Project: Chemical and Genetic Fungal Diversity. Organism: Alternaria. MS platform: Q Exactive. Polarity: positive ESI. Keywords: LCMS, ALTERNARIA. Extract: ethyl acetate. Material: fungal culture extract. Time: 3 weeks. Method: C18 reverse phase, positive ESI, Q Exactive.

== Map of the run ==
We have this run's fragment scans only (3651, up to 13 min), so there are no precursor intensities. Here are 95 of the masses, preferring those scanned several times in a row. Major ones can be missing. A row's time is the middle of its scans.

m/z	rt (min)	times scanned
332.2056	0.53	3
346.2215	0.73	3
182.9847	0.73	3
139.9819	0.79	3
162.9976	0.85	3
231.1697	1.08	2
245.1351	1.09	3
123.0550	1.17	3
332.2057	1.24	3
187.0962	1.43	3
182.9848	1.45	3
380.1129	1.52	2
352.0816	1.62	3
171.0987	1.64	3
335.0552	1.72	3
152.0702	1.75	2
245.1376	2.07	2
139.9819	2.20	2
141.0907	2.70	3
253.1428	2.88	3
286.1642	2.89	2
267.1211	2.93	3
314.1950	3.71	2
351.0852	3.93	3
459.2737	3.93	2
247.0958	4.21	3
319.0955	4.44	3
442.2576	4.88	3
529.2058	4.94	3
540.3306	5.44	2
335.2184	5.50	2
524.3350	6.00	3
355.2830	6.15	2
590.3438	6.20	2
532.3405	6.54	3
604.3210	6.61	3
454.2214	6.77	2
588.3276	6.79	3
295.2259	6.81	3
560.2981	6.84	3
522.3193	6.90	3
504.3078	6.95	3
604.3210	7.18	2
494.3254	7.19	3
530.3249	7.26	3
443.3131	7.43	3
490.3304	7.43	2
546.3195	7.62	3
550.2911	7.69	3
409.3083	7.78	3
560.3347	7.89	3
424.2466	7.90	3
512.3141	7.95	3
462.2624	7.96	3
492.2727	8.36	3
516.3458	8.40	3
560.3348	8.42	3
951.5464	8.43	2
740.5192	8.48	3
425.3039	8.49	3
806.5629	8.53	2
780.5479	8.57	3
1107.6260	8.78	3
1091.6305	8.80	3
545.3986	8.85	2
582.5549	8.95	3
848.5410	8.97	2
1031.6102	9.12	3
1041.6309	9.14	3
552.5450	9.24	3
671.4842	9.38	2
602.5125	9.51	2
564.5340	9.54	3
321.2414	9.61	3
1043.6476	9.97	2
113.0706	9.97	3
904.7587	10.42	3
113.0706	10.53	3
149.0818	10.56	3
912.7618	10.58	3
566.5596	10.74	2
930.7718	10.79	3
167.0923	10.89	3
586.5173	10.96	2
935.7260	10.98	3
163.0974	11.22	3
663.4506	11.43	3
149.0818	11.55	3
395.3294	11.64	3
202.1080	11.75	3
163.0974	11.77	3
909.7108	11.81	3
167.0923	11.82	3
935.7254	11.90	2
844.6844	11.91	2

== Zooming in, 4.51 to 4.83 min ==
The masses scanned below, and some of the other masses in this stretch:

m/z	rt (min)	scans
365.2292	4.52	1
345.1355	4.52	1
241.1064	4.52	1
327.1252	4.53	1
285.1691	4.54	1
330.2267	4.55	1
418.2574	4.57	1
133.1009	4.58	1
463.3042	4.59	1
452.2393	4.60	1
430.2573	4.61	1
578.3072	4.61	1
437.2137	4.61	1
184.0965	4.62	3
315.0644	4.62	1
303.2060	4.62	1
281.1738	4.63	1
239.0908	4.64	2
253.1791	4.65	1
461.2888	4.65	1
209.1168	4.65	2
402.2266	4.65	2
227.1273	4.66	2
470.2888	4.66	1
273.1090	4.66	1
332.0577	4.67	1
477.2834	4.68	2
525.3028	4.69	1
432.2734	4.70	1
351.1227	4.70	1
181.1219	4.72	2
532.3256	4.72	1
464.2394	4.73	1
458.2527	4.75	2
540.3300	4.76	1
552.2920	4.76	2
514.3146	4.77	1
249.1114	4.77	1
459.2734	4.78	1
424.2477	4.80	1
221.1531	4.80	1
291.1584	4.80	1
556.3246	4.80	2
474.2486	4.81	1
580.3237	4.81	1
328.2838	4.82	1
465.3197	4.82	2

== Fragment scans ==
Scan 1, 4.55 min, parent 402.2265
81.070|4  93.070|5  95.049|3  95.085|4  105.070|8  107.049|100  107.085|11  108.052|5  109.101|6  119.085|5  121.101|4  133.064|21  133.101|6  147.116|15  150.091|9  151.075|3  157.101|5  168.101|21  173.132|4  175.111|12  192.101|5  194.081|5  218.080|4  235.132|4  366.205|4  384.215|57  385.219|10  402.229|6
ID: Composition C23H32NO5+; not identified further.
Annotated peaks: 93.070 C7H9+ | 95.085 C7H11+ | 105.070 C8H9+ | 107.049 C7H7O+ | 107.085 C8H11+ | 109.101 C8H13+ | 119.085 C9H11+ | 133.064 C9H9O+ | 150.091 C9H12NO+ | 157.101 C12H13+ | 168.101 C9H14NO2+ | 175.111 C12H15O+ | 192.101 C11H14NO2+ | 194.081 C10H12NO3+ | 384.215 C23H30NO4+ | 402.229 precursor

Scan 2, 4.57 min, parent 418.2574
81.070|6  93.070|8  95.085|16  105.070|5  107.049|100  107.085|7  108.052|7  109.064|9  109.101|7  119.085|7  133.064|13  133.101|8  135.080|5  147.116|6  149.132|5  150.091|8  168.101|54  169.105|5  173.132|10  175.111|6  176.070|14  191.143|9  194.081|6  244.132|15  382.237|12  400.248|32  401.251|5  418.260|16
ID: Ion C24H36NO5+, likely [M+H]+ of C24H35NO5; structure open.
Annotated peaks: 81.070 C6H9+ | 93.070 C7H9+ | 95.085 C7H11+ | 105.070 C8H9+ | 107.049 C7H7O+ | 107.085 C8H11+ | 109.064 C7H9O+ | 109.101 C8H13+ | 119.085 C9H11+ | 133.064 C9H9O+ | 135.080 C9H11O+ | 149.132 C11H17+ | 150.091 C9H12NO+ | 168.101 C9H14NO2+ | 173.132 C13H17+ | 175.111 C12H15O+ | 176.070 C10H10NO2+ | 191.143 C13H19O+ | 194.081 C10H12NO3+ | 244.132 C15H18NO2+ | 382.237 C24H32NO3+ | 400.248 C24H34NO4+ | 418.260 precursor

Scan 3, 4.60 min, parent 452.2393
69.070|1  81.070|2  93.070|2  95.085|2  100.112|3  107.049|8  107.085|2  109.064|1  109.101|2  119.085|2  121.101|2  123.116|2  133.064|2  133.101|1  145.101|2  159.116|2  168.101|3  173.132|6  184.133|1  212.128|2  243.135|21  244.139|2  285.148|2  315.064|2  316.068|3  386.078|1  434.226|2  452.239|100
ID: Composition C25H35NNaO5+; not identified further. This ion alone may not settle the call.
Annotated peaks: 69.070 C5H9+ | 81.070 C6H9+ | 93.070 C7H9+ | 95.085 C7H11+ | 100.112 C6H14N+ | 107.049 C7H7O+ | 107.085 C8H11+ | 109.064 C7H9O+ | 109.101 C8H13+ | 119.085 C9H11+ | 123.116 C9H15+ | 133.064 C9H9O+ | 145.101 C11H13+ | 159.116 C12H15+ | 168.101 C9H14NO2+ | 173.132 C13H17+ | 184.133 C10H18NO2+ | 212.128 C11H18NO3+ | 243.135 C14H20NaO2+ | 285.148 C18H21O3+ | 452.239 precursor

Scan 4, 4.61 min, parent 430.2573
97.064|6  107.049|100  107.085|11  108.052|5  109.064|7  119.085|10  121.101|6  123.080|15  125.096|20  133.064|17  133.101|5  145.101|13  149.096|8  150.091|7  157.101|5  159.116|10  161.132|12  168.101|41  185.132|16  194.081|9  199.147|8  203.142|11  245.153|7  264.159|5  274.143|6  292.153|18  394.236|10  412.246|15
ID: Composition C25H36NO5+; not identified further.
Annotated peaks: 97.064 C6H9O+ | 107.049 C7H7O+ | 107.085 C8H11+ | 109.064 C7H9O+ | 119.085 C9H11+ | 123.080 C8H11O+ | 125.096 C8H13O+ | 133.064 C9H9O+ | 145.101 C11H13+ | 149.096 C10H13O+ | 150.091 C9H12NO+ | 157.101 C12H13+ | 159.116 C12H15+ | 161.132 C12H17+ | 168.101 C9H14NO2+ | 185.132 C14H17+ | 194.081 C10H12NO3+ | 199.147 C15H19+ | 203.142 C14H19O+ | 245.153 C16H21O2+ | 264.159 C15H22NO3+ | 274.143 C16H20NO3+ | 292.153 C16H22NO4+ | 394.236 C25H32NO3+ | 412.246 C25H34NO4+

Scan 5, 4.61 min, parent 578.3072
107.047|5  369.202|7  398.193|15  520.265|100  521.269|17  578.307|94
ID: Ion C32H45NNaO7+, likely [M+Na]+ of C32H45NO7; structure open.
Annotated peaks: 107.047 C5H8NaO+ | 369.202 C21H30NaO4+ | 398.193 C21H29NNaO5+ | 520.265 C29H39NNaO6+ | 578.307 precursor

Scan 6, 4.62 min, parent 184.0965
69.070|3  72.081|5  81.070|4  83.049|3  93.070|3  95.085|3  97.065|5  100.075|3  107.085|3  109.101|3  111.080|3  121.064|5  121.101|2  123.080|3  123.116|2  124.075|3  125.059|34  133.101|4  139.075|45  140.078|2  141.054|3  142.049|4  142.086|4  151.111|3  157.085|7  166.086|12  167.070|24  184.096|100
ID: Ion C9H14NO3+, likely [M+H]+ of C9H13NO3; structure open.
Candidates for C9H13NO3 [M+H]+, with the chance of each: 3-Aipta, CC(=O)C1=C(O)C(C(C)C)NC1=O (0.15) | other (0.85)
Annotated peaks: 69.070 C5H9+ | 72.081 C4H10N+ | 81.070 C6H9+ | 83.049 C5H7O+ | 93.070 C7H9+ | 95.085 C7H11+ | 97.065 C6H9O+ | 100.075 C5H10NO+ | 107.085 C8H11+ | 109.101 C8H13+ | 111.080 C7H11O+ | 121.064 C8H9O+ | 123.080 C8H11O+ | 124.075 C7H10NO+ | 125.059 C7H9O2+ | 139.075 C8H11O2+ | 141.054 C7H9O3+ | 142.049 C6H8NO3+ | 142.086 C7H12NO2+ | 157.085 C8H13O3+ | 166.086 C9H12NO2+ | 167.070 C9H11O3+ | 184.096 precursor

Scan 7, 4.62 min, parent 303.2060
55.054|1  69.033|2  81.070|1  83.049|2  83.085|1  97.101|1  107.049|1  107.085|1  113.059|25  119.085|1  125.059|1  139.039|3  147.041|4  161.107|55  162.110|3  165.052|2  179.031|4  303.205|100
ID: Tentative composition C18H27N2O2+. This ion alone may not settle the call.
Annotated peaks: 113.059 C6H9O2+ | 161.107 C10H13N2+ | 303.205 precursor

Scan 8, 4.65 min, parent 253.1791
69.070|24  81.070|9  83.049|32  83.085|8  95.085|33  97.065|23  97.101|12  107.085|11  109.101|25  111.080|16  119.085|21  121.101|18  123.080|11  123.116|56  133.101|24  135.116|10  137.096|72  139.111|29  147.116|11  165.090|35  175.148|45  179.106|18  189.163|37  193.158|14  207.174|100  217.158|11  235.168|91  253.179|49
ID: Ion C15H25O3+, likely [M+H]+ of C15H24O3; structure open.
Candidates for C15H24O3 [M+H]+, with the chance of each: 3-Methyl-5-propyl-2-furanheptanoic acid, CCCc1cc(C)c(CCCCCCC(=O)O)o1 (0.16) | other (0.84)
Annotated peaks: 69.070 C5H9+ | 81.070 C6H9+ | 83.049 C5H7O+ | 83.085 C6H11+ | 95.085 C7H11+ | 97.065 C6H9O+ | 97.101 C7H13+ | 107.085 C8H11+ | 109.101 C8H13+ | 111.080 C7H11O+ | 119.085 C9H11+ | 123.080 C8H11O+ | 123.116 C9H15+ | 135.116 C10H15+ | 137.096 C9H13O+ | 139.111 C9H15O+ | 165.090 C10H13O2+ | 175.148 C13H19+ | 179.106 C11H15O2+ | 189.163 C14H21+ | 193.158 C13H21O+ | 207.174 C14H23O+ | 217.158 C15H21O+ | 235.168 C15H23O2+ | 253.179 precursor

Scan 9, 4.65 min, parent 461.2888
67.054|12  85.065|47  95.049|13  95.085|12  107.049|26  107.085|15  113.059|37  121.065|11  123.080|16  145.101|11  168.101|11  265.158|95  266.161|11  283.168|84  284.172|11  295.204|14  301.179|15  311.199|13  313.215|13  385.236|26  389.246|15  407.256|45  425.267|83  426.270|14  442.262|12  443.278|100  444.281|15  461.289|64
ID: Composition C27H41O6+; not identified further.
Annotated peaks: 67.054 C5H7+ | 85.065 C5H9O+ | 95.049 C6H7O+ | 95.085 C7H11+ | 107.049 C7H7O+ | 107.085 C8H11+ | 113.059 C6H9O2+ | 121.065 C8H9O+ | 123.080 C8H11O+ | 145.101 C11H13+ | 283.168 C19H23O2+ | 295.204 C21H27O+ | 301.179 C19H25O3+ | 311.199 C21H27O2+ | 313.215 C21H29O2+ | 385.236 C24H33O4+ | 389.246 C27H33O2+ | 407.256 C27H35O3+ | 425.267 C27H37O4+ | 443.278 C27H39O5+ | 461.289 precursor

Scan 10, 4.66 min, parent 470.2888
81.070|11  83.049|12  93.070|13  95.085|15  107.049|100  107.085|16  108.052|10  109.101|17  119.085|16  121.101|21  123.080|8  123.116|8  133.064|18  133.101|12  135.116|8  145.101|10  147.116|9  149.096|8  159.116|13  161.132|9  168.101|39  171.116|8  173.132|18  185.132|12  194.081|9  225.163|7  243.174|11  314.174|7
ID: Composition C28H40NO5+; not identified further.
Annotated peaks: 81.070 C6H9+ | 83.049 C5H7O+ | 93.070 C7H9+ | 95.085 C7H11+ | 107.049 C7H7O+ | 107.085 C8H11+ | 109.101 C8H13+ | 119.085 C9H11+ | 123.080 C8H11O+ | 123.116 C9H15+ | 133.064 C9H9O+ | 135.116 C10H15+ | 145.101 C11H13+ | 149.096 C10H13O+ | 159.116 C12H15+ | 161.132 C12H17+ | 168.101 C9H14NO2+ | 171.116 C13H15+ | 173.132 C13H17+ | 185.132 C14H17+ | 194.081 C10H12NO3+ | 225.163 C17H21+ | 243.174 C17H23O+ | 314.174 C19H24NO3+

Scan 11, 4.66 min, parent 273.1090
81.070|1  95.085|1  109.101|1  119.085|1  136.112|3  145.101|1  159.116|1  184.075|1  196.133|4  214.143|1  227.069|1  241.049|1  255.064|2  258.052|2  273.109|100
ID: Small ions: 159.116 C12H15+, 145.101 C11H13+, 136.112 C9H14N+, 119.085 C9H11+, 109.101 C8H13+, 95.085 C7H11+, 81.070 C6H9+. Formula: undetermined. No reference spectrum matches.

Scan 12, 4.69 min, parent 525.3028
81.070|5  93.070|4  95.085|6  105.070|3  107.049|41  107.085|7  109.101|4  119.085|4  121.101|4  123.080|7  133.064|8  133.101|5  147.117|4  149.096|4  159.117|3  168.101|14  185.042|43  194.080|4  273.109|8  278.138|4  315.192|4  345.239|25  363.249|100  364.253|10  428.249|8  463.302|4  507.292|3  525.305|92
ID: Ion C26H46NaO9+, likely [M+Na]+ of C26H46O9; structure open.
Annotated peaks: 81.070 C6H9+ | 95.085 C7H11+ | 107.049 C7H7O+ | 107.085 C8H11+ | 109.101 C8H13+ | 123.080 C8H11O+ | 133.064 C9H9O+ | 185.042 C6H10NaO5+ | 345.239 C20H34NaO3+ | 363.249 C20H36NaO4+ | 463.302 C25H44NaO6+ | 525.305 precursor

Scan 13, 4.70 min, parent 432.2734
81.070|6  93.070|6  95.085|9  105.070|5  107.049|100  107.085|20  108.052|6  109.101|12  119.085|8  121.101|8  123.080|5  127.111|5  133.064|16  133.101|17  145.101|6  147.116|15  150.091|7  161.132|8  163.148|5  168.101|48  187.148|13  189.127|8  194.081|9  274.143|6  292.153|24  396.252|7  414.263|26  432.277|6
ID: Ion C25H38NO5+, likely [M+H]+ of C25H37NO5; structure open. Likely class: Benzene and substituted derivatives.
Annotated peaks: 81.070 C6H9+ | 93.070 C7H9+ | 95.085 C7H11+ | 105.070 C8H9+ | 107.049 C7H7O+ | 107.085 C8H11+ | 109.101 C8H13+ | 119.085 C9H11+ | 123.080 C8H11O+ | 127.111 C8H15O+ | 133.064 C9H9O+ | 145.101 C11H13+ | 150.091 C9H12NO+ | 161.132 C12H17+ | 163.148 C12H19+ | 168.101 C9H14NO2+ | 187.148 C14H19+ | 189.127 C13H17O+ | 194.081 C10H12NO3+ | 274.143 C16H20NO3+ | 292.153 C16H22NO4+ | 396.252 C25H34NO3+ | 414.263 C25H36NO4+ | 432.277 precursor

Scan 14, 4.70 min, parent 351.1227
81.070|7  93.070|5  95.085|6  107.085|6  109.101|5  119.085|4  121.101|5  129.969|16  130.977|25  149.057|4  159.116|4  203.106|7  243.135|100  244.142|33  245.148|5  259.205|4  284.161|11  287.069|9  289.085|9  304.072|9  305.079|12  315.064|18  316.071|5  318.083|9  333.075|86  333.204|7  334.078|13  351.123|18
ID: Small ions: 107.085 C8H11+, 95.085 C7H11+, 81.070 C6H9+. Formula: undetermined. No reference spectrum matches.

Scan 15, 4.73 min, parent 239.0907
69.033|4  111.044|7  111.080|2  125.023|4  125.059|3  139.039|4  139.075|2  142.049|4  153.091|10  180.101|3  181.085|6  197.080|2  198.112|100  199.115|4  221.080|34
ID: Ion C12H15O5+, likely [M+H]+ of C12H14O5; structure open. Some main peaks are unassigned, so the spectrum may be mixed.

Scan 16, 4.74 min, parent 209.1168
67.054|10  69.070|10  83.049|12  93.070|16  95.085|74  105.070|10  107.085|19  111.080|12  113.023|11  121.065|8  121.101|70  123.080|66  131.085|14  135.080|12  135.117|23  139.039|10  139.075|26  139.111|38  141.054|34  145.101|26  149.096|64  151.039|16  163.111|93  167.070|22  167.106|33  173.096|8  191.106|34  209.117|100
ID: Composition C12H17O3+; not identified further.
Annotated peaks: 67.054 C5H7+ | 69.070 C5H9+ | 83.049 C5H7O+ | 93.070 C7H9+ | 95.085 C7H11+ | 105.070 C8H9+ | 107.085 C8H11+ | 111.080 C7H11O+ | 113.023 C5H5O3+ | 121.065 C8H9O+ | 123.080 C8H11O+ | 131.085 C10H11+ | 135.080 C9H11O+ | 135.117 C10H15+ | 139.039 C7H7O3+ | 139.075 C8H11O2+ | 139.111 C9H15O+ | 141.054 C7H9O3+ | 145.101 C11H13+ | 149.096 C10H13O+ | 151.039 C8H7O3+ | 163.111 C11H15O+ | 167.070 C9H11O3+ | 167.106 C10H15O2+ | 173.096 C12H13O+ | 191.106 C12H15O2+ | 209.117 precursor

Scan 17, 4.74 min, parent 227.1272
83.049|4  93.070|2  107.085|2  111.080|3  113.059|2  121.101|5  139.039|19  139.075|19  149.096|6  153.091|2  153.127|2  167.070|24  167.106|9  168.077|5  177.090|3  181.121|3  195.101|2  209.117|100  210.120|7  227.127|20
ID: Ion C12H19O4+, likely [M+H]+ of C12H18O4; structure open. Likely class: Pyrans.
Candidates for C12H18O4 [M+H]+, with the chance of each: Scopupyrone, COc1cc(C(C)CC(C)O)oc(=O)c1C (0.31) | other (0.69)
Annotated peaks: 139.039 C7H7O3+ | 139.075 C8H11O2+ | 149.096 C10H13O+ | 167.070 C9H11O3+ | 167.106 C10H15O2+ | 209.117 C12H17O3+ | 227.127 precursor

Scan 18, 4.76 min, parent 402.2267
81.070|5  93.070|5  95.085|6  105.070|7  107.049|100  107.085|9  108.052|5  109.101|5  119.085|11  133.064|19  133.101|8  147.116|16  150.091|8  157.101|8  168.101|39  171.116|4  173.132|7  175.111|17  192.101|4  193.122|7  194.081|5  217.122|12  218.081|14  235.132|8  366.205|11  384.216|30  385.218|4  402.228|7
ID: Composition C23H32NO5+; not identified further.
Annotated peaks: 81.070 C6H9+ | 93.070 C7H9+ | 95.085 C7H11+ | 105.070 C8H9+ | 107.049 C7H7O+ | 107.085 C8H11+ | 109.101 C8H13+ | 119.085 C9H11+ | 133.064 C9H9O+ | 150.091 C9H12NO+ | 157.101 C12H13+ | 168.101 C9H14NO2+ | 171.116 C13H15+ | 173.132 C13H17+ | 175.111 C12H15O+ | 192.101 C11H14NO2+ | 193.122 C12H17O2+ | 194.081 C10H12NO3+ | 217.122 C14H17O2+ | 218.081 C12H12NO3+ | 235.132 C14H19O3+ | 366.205 C23H28NO3+ | 384.216 C23H30NO4+ | 402.228 precursor

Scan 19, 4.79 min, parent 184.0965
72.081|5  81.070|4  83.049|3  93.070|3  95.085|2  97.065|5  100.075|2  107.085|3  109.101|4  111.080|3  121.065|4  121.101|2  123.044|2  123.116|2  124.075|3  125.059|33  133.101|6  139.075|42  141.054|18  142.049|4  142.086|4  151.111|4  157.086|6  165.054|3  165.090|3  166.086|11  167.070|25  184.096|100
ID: Composition C9H14NO3+; not identified further.
Annotated peaks: 72.081 C4H10N+ | 81.070 C6H9+ | 83.049 C5H7O+ | 93.070 C7H9+ | 95.085 C7H11+ | 97.065 C6H9O+ | 100.075 C5H10NO+ | 107.085 C8H11+ | 109.101 C8H13+ | 111.080 C7H11O+ | 121.065 C8H9O+ | 123.044 C7H7O2+ | 124.075 C7H10NO+ | 125.059 C7H9O2+ | 139.075 C8H11O2+ | 141.054 C7H9O3+ | 142.049 C6H8NO3+ | 142.086 C7H12NO2+ | 157.086 C8H13O3+ | 166.086 C9H12NO2+ | 167.070 C9H11O3+ | 184.096 precursor

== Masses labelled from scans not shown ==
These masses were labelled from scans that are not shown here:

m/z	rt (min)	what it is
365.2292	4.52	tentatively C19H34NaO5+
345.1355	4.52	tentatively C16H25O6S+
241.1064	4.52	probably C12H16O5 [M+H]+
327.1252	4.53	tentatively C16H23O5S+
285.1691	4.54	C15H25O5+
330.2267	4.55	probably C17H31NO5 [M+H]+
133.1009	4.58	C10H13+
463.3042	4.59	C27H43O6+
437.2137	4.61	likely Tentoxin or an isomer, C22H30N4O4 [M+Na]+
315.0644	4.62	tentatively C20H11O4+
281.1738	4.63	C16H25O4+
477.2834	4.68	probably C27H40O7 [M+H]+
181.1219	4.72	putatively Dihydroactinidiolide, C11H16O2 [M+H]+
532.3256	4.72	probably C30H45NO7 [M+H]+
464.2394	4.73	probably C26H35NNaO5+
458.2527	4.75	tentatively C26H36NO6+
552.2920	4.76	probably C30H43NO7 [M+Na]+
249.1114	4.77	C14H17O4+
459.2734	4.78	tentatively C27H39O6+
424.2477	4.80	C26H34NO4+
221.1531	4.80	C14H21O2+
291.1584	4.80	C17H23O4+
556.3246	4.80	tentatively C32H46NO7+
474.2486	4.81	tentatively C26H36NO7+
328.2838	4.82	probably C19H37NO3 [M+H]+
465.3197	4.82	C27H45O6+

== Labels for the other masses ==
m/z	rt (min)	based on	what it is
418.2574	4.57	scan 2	probably C24H35NO5 [M+H]+
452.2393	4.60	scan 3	probably C25H35NNaO5+
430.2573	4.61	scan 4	C25H36NO5+
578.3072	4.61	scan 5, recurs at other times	probably C32H45NO7 [M+Na]+ (perhaps background, or a peak's tail)
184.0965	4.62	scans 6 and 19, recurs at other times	probably C9H13NO3 [M+H]+ (perhaps background, or a peak's tail)
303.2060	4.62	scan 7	tentatively C18H27N2O2+
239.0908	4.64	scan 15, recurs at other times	probably C12H14O5 [M+H]+ (the spectrum may be mixed) (perhaps background, or a peak's tail)
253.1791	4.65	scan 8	probably C15H24O3 [M+H]+
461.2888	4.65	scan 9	C27H41O6+
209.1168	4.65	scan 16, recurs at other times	C12H17O3+ (perhaps background, or a peak's tail)
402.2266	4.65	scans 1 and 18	C23H32NO5+
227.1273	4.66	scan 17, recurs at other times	probably C12H18O4 [M+H]+ (perhaps background, or a peak's tail)
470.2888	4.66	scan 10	C28H40NO5+
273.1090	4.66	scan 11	unlabelled
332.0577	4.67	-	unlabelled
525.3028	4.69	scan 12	probably C26H46O9 [M+Na]+
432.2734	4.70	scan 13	probably C25H37NO5 [M+H]+
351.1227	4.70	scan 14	unlabelled
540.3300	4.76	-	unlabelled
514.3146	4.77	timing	probably [M+H-H2O]+ of the molecule that gives 532.3256 (C30H45NO7)
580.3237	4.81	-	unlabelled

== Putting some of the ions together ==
- At 4.72 min, 2 masses probably come from one molecule, C30H45NO7: 532.3256 [M+H]+ and 514.3146 [M+H-H2O]+.